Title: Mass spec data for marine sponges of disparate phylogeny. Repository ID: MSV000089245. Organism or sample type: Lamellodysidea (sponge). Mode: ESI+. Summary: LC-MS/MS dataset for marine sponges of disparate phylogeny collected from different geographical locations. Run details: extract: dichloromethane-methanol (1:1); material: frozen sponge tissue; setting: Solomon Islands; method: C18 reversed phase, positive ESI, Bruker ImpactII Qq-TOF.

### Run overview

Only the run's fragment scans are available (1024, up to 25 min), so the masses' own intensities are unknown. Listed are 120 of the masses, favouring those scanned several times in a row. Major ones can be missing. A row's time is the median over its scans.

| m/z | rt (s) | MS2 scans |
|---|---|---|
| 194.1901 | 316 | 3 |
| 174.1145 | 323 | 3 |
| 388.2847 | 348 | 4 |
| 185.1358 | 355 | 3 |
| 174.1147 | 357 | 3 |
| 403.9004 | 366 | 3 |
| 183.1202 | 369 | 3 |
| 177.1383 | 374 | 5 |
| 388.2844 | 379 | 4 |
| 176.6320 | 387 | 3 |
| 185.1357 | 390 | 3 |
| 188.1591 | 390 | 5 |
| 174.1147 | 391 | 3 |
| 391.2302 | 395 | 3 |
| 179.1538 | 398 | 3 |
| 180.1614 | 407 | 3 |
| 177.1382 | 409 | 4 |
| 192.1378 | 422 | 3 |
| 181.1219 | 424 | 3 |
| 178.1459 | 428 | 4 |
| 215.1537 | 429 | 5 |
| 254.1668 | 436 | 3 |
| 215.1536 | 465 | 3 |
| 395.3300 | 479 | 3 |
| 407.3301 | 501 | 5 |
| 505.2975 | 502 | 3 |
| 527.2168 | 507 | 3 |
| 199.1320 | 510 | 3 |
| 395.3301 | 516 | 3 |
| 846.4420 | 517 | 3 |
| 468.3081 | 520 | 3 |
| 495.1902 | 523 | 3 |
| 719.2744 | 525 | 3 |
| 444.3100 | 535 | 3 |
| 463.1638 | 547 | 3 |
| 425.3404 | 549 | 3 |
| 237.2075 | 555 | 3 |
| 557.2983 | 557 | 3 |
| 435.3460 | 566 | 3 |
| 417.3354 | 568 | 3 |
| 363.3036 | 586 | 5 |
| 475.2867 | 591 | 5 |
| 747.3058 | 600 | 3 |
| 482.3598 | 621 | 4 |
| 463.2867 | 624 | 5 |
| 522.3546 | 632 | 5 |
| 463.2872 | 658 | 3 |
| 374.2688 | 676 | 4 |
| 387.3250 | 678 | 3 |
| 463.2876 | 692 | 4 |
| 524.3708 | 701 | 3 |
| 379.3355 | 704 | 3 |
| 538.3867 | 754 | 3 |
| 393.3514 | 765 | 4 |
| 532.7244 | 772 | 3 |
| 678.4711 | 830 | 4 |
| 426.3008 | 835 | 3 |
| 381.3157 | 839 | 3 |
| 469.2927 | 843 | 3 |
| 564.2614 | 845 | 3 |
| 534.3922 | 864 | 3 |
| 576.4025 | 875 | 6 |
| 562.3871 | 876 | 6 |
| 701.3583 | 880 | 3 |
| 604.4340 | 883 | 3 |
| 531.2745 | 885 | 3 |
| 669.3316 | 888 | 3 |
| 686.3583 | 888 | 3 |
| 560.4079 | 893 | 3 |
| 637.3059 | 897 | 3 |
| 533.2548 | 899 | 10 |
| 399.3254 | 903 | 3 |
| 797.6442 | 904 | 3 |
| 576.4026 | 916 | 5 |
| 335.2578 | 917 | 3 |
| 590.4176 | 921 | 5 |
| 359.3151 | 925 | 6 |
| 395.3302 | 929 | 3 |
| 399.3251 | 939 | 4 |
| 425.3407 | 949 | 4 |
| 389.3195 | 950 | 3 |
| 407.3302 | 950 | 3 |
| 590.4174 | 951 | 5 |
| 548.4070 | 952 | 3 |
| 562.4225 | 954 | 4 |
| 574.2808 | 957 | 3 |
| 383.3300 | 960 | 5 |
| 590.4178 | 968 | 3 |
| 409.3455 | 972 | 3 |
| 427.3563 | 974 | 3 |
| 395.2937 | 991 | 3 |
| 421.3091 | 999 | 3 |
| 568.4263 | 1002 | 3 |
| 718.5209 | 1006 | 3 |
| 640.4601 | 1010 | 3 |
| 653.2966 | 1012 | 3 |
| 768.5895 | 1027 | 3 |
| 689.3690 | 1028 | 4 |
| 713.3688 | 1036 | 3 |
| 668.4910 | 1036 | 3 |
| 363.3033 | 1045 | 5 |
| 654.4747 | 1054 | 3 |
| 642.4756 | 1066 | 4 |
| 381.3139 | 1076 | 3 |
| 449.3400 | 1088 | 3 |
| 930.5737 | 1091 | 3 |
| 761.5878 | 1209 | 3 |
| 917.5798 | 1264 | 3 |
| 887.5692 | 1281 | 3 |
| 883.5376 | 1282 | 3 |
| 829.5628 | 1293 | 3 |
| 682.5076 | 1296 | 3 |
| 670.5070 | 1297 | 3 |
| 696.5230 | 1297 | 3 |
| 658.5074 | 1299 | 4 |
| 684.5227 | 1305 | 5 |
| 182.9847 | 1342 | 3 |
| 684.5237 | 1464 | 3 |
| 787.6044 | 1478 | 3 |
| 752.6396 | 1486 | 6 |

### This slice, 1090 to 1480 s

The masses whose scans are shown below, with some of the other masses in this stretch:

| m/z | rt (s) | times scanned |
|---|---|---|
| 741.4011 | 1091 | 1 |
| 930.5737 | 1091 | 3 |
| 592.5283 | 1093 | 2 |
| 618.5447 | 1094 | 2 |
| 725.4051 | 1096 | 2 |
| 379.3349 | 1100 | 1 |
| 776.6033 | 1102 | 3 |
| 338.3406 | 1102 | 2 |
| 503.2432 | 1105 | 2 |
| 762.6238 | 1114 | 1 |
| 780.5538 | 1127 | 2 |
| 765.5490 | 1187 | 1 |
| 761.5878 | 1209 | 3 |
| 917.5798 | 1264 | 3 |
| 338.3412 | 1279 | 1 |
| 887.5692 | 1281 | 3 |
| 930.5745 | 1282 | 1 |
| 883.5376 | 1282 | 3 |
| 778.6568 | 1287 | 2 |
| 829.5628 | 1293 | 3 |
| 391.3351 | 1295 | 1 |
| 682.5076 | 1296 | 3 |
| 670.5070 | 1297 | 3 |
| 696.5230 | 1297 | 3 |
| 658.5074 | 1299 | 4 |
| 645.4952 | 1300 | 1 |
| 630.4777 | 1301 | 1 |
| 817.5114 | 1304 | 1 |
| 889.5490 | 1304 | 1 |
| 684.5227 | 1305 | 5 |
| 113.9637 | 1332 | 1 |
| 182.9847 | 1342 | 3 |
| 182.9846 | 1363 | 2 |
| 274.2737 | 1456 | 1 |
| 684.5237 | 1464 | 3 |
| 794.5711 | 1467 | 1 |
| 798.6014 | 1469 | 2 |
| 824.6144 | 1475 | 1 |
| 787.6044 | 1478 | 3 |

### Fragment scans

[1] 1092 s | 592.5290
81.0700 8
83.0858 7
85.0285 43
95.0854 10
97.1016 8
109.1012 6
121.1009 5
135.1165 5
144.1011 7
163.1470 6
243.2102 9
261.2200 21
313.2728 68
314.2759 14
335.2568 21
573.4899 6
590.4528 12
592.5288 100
Tentative formulas, best first: C37H70NO4+, score 0.75. Assuming C37H70NO4+: fragments: 335.2568 C21H35O3+, 313.2728 C19H37O3+, 261.2200 C18H29O+, 243.2102 C18H27+, 135.1165 C10H15+, 121.1009 C9H13+, 109.1012 C8H13+, 97.1016 C7H13+, 95.0854 C7H11+, 85.0285 C4H5O2+, 83.0858 C6H11+, 81.0700 C6H9+.

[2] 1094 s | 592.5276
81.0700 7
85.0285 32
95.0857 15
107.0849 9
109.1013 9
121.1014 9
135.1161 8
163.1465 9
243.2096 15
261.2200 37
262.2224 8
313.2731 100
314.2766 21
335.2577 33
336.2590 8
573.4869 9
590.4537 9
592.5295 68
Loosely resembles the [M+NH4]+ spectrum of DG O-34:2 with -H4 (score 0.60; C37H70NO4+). Tentative formulas, best first: C37H70NO4+, score 0.64. Assuming C37H70NO4+: fragments: 335.2577 C21H35O3+, 313.2731 C19H37O3+, 261.2200 C18H29O+, 243.2096 C18H27+, 135.1161 C10H15+, 121.1014 C9H13+, 109.1013 C8H13+, 107.0849 C8H11+, 95.0857 C7H11+, 85.0285 C4H5O2+, 81.0700 C6H9+.

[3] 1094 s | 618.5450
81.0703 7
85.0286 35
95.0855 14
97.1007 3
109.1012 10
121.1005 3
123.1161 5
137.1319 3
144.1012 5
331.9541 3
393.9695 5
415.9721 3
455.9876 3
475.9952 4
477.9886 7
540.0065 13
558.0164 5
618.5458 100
Low-mass fragments fit 137.1319 C10H17+, 123.1161 C9H15+, 121.1005 C9H13+, 109.1012 C8H13+, 97.1007 C7H13+, 95.0855 C7H11+, 85.0286 C4H5O2+, 81.0703 C6H9+.

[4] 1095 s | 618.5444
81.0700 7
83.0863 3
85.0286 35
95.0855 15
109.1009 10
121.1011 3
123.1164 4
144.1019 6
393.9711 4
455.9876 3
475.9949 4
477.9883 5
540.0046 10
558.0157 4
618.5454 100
Tentative formulas, best first: C39H72NO4+, score 0.57. Assuming C39H72NO4+: assigned product ions: 123.1164 C9H15+, 121.1011 C9H13+, 109.1009 C8H13+, 95.0855 C7H11+, 85.0286 C4H5O2+, 83.0863 C6H11+, 81.0700 C6H9+.

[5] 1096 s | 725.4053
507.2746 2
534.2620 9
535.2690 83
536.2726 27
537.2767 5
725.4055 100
Tentative formulas, best first: C33H61N2O15+, score 0.13.

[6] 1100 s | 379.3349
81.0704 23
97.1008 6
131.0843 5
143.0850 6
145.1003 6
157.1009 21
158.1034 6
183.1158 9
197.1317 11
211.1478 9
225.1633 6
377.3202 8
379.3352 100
The ion is C28H43+.
Annotated peaks: 81.0704 C6H9+; 97.1008 C7H13+; 143.0850 C11H11+; 145.1003 C11H13+; 157.1009 C12H13+; 183.1158 C14H15+; 197.1317 C15H17+; 211.1478 C16H19+; 225.1633 C17H21+; 379.3352 C28H43+ precursor
Candidates, with the chance of each: Cc1c2c(cc3c1CCC1(C)C3CCC1C(C)CCC(C)C(C)C)CCC=C2 as [M+H]+ 7%; C=C1C(=CC=C2CCCC3(C)C2CCC3C(C)CCC(C)C(C)C)CC(O)CC1O as [M+H-2H2O]+ 5%; Cc1c2c(cc3c1CCC1(C)C3CCC1C(C)CCC(C)C(C)C)CC(O)CC2 as [M+H-H2O]+ 4%; not listed 84%

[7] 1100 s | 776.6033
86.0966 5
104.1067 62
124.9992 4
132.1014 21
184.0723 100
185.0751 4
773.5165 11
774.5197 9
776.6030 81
Low-mass fragments fit 104.1067 C5H14NO+, 86.0966 C5H12N+. Often a marker: 104.1067 (choline); isomers are possible.

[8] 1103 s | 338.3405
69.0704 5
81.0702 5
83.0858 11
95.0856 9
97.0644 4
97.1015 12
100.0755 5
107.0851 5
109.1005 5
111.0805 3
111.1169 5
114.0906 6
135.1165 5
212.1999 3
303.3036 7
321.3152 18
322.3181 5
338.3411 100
Likely formula C22H43NO ([M+H]+, ion C22H44NO+).
Annotated peaks: 69.0704 C5H9+; 81.0702 C6H9+; 83.0858 C6H11+; 95.0856 C7H11+; 97.0644 C6H9O+; 97.1015 C7H13+; 100.0755 C5H10NO+; 107.0851 C8H11+; 109.1005 C8H13+; 111.0805 C7H11O+; 111.1169 C8H15+; 114.0906 C6H12NO+; 135.1165 C10H15+; 212.1999 C13H26NO+; 303.3036 C22H39+ (H2O + NH3 lost); 321.3152 C22H41O+ (NH3 lost); 338.3411 C22H44NO+ precursor

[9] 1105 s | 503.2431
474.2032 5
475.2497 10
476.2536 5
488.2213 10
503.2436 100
Best ion formula, uncertain: C32H31N4O2+.
Annotated peaks: 474.2032 C30H26N4O2+•; 475.2497 C31H31N4O+ (CO lost); 488.2213 C31H28N4O2+•; 503.2436 C32H31N4O2+ precursor

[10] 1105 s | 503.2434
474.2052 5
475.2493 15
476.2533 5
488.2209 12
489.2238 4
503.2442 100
Best ion formula, uncertain: C32H31N4O2+.
Annotated peaks: 474.2052 C30H26N4O2+•; 475.2493 C31H31N4O+ (CO lost); 488.2209 C31H28N4O2+•; 503.2442 C32H31N4O2+ precursor

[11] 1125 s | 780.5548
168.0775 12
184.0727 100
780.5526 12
Likely formula C44H78NO8P ([M+H]+, ion C44H79NO8P+). Likely class: Glycerophospholipids. A better scan would help confirm this.
Annotated peaks: 168.0775 C5H15NO3P+; 184.0727 C5H15NO4P+; 780.5526 C44H79NO8P+ precursor

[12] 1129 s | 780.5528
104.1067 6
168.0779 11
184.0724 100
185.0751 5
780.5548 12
Likely formula C44H78NO8P ([M+H]+, ion C44H79NO8P+).
Annotated peaks: 104.1067 C5H14NO+; 168.0779 C5H15NO3P+; 184.0724 C5H15NO4P+; 780.5548 C44H79NO8P+ precursor

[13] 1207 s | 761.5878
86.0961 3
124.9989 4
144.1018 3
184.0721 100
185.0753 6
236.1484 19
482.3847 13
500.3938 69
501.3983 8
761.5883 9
A weak lead: PC 34:1, C42H82NO8P, [M+H]+. The selected precursor is its M+1 isotope peak.

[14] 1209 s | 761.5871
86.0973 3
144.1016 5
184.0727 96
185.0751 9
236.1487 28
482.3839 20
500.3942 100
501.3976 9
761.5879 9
Best ion formula, uncertain: C42H83NO8P+. The selected precursor is its M+1 isotope peak.

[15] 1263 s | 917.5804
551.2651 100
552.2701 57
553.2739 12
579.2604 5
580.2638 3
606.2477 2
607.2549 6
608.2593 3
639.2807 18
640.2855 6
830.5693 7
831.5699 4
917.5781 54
Best ion formula, uncertain: C56H77N4O7+.
Annotated peaks: 551.2651 C33H35N4O4+; 552.2701 C30H38N3O7+; 579.2604 C34H35N4O5+; 607.2549 C35H35N4O6+; 639.2807 C36H39N4O7+; 917.5781 C56H77N4O7+ precursor
Candidates for C56H76N4O7 [M+H]+, with the chance of each: C=Cc1c(C)c2cc3nc(c4c5nc(cc6[nH]c(cc1[nH]2)c(C)c6CC)C(C)=C5C(=O)OC4(OC)C(=O)OC)C(CCC(=O)OCC=C(C)CCCC(C)CCCC(C)CCCC(C)C)C3C 9%; C=Cc1c2[nH]c(c1C)C=C1N=C(C(=C(O)C(=O)OC)C3=NC(=CC4=NC(=C2)C(C)=C4CC)C(C)=C3C(=O)OC)C(CCC(=O)OCC=C(C)CCCC(C)CCCC(C)CCCC(C)C)C1C 6%; not listed 85%

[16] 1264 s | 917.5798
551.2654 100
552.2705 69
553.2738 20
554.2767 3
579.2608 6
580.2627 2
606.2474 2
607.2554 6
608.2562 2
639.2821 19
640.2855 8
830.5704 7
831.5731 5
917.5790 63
Best ion formula, uncertain: C56H77N4O7+.
Annotated peaks: 551.2654 C33H35N4O4+; 552.2705 C30H38N3O7+; 579.2608 C34H35N4O5+; 607.2554 C35H35N4O6+; 639.2821 C36H39N4O7+; 917.5790 C56H77N4O7+ precursor
Candidates for C56H76N4O7 [M+H]+, with the chance of each: C=Cc1c(C)c2cc3nc(c4c5nc(cc6[nH]c(cc1[nH]2)c(C)c6CC)C(C)=C5C(=O)OC4(OC)C(=O)OC)C(CCC(=O)OCC=C(C)CCCC(C)CCCC(C)CCCC(C)C)C3C 9%; C=Cc1c2[nH]c(c1C)C=C1N=C(C(=C(O)C(=O)OC)C3=NC(=CC4=NC(=C2)C(C)=C4CC)C(C)=C3C(=O)OC)C(CCC(=O)OCC=C(C)CCCC(C)CCCC(C)CCCC(C)C)C1C 6%; not listed 85%

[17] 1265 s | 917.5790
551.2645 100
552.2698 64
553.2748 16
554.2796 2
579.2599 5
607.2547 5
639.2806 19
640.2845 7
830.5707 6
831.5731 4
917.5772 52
Best ion formula, uncertain: C56H77N4O7+.
Annotated peaks: 551.2645 C33H35N4O4+; 552.2698 C30H38N3O7+; 579.2599 C34H35N4O5+; 607.2547 C35H35N4O6+; 639.2806 C36H39N4O7+; 917.5772 C56H77N4O7+ precursor
Candidates for C56H76N4O7 [M+H]+, with the chance of each: C=Cc1c(C)c2cc3nc(c4c5nc(cc6[nH]c(cc1[nH]2)c(C)c6CC)C(C)=C5C(=O)OC4(OC)C(=O)OC)C(CCC(=O)OCC=C(C)CCCC(C)CCCC(C)CCCC(C)C)C3C 9%; C=Cc1c2[nH]c(c1C)C=C1N=C(C(=C(O)C(=O)OC)C3=NC(=CC4=NC(=C2)C(C)=C4CC)C(C)=C3C(=O)OC)C(CCC(=O)OCC=C(C)CCCC(C)CCCC(C)CCCC(C)C)C1C 6%; not listed 85%

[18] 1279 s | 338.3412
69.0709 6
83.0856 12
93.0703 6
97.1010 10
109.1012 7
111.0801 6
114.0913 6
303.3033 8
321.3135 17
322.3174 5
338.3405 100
A weak lead: FA 22:1 amide, C22H43NO, [M+H]+.
Annotated peaks: 83.0856 C6H11+; 93.0703 C7H9+; 97.1010 C7H13+; 109.1012 C8H13+; 111.0801 C7H11O+; 114.0913 C6H12NO+; 303.3033 C22H39+ (H2O + NH3 lost); 321.3135 C22H41O+ (NH3 lost); 338.3405 C22H44NO+ precursor

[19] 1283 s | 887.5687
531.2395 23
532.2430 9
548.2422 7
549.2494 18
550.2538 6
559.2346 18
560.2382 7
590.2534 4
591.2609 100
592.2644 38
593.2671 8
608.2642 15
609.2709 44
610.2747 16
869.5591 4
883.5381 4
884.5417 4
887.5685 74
Best ion formula, uncertain: C55H75N4O6+. The call may need more than this one scan.
Annotated peaks: 531.2395 C33H31N4O3+; 548.2422 C35H34NO5+; 549.2494 C33H33N4O4+; 559.2346 C34H31N4O4+; 590.2534 C37H36NO6+; 591.2609 C35H35N4O5+; 608.2642 C35H36N4O6+•; 609.2709 C35H37N4O6+; 887.5685 C55H75N4O6+ precursor
Candidates for C55H74N4O6 [M+H]+, with the chance of each: Bacteriochlorophyll B, CC=C1c2cc3[nH]c4c(c3C)C(=O)C(C(=O)OC)c4c3nc(cc4[nH]c(cc(n2)C1C)c(C(C)=O)c4C)C(C)C3CCC(=O)OCC=C(C)CCCC(C)CCCC(C)CCCC(C)C 8%; C=Cc1c2[nH]c(c1C)C=C1NC(=C3c4[nH]c(c(C)c4C(=O)C3C(=O)OC)C=c3[nH]c(c(C=O)c3CC)=C2)C(CCC(=O)OCC=C(C)CCCC(C)CCCC(C)CCCC(C)C)C1C 3%; not listed 89%

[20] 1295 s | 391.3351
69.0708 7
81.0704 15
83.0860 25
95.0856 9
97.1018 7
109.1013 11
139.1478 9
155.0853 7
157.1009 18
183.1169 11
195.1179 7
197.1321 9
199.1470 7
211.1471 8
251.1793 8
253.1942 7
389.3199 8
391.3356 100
Best ion formula, uncertain: C29H43+.
Annotated peaks: 69.0708 C5H9+; 81.0704 C6H9+; 83.0860 C6H11+; 95.0856 C7H11+; 97.1018 C7H13+; 109.1013 C8H13+; 139.1478 C10H19+; 155.0853 C12H11+; 157.1009 C12H13+; 183.1169 C14H15+; 197.1321 C15H17+; 199.1470 C15H19+; 211.1471 C16H19+; 251.1793 C19H23+; 253.1942 C19H25+; 391.3356 C29H43+ precursor

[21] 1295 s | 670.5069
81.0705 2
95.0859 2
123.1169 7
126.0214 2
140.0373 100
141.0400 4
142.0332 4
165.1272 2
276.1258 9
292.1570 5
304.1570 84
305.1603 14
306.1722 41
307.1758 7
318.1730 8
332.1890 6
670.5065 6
Tentative formulas, best first: C38H72NO6S+, score 0.45. Low-mass fragments fit 123.1169 C9H15+.

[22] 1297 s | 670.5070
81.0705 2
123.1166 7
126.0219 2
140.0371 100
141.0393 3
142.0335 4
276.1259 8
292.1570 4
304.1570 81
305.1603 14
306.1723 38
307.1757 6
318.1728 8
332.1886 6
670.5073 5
Tentative formulas, best first: C38H72NO6S+, score 0.80. Assuming C38H72NO6S+: fragment formulas: 332.1886 C16H30NO4S+, 318.1728 C15H28NO4S+, 306.1723 C14H28NO4S+, 304.1570 C14H26NO4S+, 276.1259 C12H22NO4S+, 123.1166 C9H15+.

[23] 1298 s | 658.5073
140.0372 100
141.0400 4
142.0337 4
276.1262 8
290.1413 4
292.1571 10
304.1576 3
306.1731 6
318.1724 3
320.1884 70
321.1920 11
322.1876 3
Tentative formulas, best first: C37H72NO6S+, score 0.39.

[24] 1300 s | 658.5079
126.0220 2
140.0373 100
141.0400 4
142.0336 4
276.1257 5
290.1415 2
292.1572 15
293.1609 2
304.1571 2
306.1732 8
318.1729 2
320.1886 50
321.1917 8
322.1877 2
Tentative formulas, best first: C37H72NO6S+, score 0.60. Assuming C37H72NO6S+: assigned ions: 320.1886 C15H30NO4S+, 306.1732 C14H28NO4S+, 292.1572 C13H26NO4S+, 276.1257 C12H22NO4S+, 140.0373 C3H10NO3S+.

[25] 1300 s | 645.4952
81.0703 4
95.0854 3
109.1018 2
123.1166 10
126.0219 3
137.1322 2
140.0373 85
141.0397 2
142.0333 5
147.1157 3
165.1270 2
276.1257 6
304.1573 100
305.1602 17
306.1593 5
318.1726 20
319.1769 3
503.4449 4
Tentative formulas, best first: C35H70N2O6P+, score 0.15. Low-mass fragments fit 123.1166 C9H15+.

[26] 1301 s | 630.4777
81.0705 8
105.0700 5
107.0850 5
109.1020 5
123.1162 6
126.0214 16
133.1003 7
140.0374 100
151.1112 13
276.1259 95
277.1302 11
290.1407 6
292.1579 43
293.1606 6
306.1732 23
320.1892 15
Low-mass fragments fit 133.1003 C10H13+, 123.1162 C9H15+, 81.0705 C6H9+.

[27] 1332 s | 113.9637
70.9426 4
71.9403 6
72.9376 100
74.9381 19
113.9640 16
Likely inorganic or metal-containing ion.

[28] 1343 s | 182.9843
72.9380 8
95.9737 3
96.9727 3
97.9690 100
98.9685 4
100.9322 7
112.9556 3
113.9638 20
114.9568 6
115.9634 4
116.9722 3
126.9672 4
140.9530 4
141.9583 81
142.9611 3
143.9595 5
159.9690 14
Likely inorganic or metal-containing ion.

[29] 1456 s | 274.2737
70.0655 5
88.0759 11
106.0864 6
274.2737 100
The ion is C16H36NO2+.
Annotated peaks: 70.0655 C4H8N+; 88.0759 C4H10NO+; 106.0864 C4H12NO2+; 274.2737 C16H36NO2+ precursor

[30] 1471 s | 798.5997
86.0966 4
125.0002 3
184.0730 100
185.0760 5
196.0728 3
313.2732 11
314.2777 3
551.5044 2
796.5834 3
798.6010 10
Best ion formula, uncertain: C43H86NNaO8P+. Another ion of the same compound would help confirm this.
Annotated peaks: 313.2732 C19H37O3+; 798.6010 C43H86NNaO8P+ precursor

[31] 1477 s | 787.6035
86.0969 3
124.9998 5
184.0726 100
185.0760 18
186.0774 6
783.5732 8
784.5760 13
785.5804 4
The ion is C44H85NO8P+. The selected precursor is its M+1 isotope peak.

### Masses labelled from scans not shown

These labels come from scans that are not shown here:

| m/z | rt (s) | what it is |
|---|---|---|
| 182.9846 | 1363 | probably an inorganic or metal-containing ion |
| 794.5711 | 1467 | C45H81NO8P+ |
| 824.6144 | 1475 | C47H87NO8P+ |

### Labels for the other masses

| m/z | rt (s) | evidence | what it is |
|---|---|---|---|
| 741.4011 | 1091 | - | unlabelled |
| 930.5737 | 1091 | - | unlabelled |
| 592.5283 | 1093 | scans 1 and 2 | unlabelled |
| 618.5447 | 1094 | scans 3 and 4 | unlabelled |
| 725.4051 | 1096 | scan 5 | unlabelled |
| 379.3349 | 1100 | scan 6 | C28H43+ |
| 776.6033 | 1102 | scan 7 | unlabelled |
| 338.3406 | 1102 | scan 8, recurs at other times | probably C22H43NO [M+H]+ (perhaps background, or a peak's tail) |
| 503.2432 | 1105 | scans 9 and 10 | tentatively C32H31N4O2+ |
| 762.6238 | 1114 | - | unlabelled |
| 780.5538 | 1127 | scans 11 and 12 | probably C44H78NO8P [M+H]+ |
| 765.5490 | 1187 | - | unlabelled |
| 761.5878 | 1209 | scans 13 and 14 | perhaps an isotope peak of C42H83NO8P+ |
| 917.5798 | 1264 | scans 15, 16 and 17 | tentatively C56H77N4O7+ |
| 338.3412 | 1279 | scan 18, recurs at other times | tentatively FA 22:1 amide, C22H43NO [M+H]+, usually a lab contaminant (perhaps background, or a peak's tail) |
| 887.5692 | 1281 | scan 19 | tentatively C55H75N4O6+ |
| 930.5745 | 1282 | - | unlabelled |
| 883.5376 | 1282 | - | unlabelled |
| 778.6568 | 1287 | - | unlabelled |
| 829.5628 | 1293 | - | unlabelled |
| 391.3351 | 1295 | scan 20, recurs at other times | tentatively C29H43+ (perhaps background, or a peak's tail) |
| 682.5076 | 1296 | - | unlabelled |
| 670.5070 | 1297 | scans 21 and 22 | unlabelled |
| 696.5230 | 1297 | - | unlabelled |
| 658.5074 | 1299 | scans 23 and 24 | unlabelled |
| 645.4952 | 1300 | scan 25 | unlabelled |
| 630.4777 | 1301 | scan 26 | unlabelled |
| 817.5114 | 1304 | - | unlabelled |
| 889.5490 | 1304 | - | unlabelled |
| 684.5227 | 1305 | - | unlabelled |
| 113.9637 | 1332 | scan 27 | probably an inorganic or metal-containing ion |
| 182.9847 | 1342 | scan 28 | probably an inorganic or metal-containing ion |
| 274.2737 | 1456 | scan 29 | C16H36NO2+ |
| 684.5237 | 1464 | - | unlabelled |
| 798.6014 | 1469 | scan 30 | tentatively C43H86NNaO8P+ |
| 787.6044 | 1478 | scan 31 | perhaps an isotope peak of C44H85NO8P+ |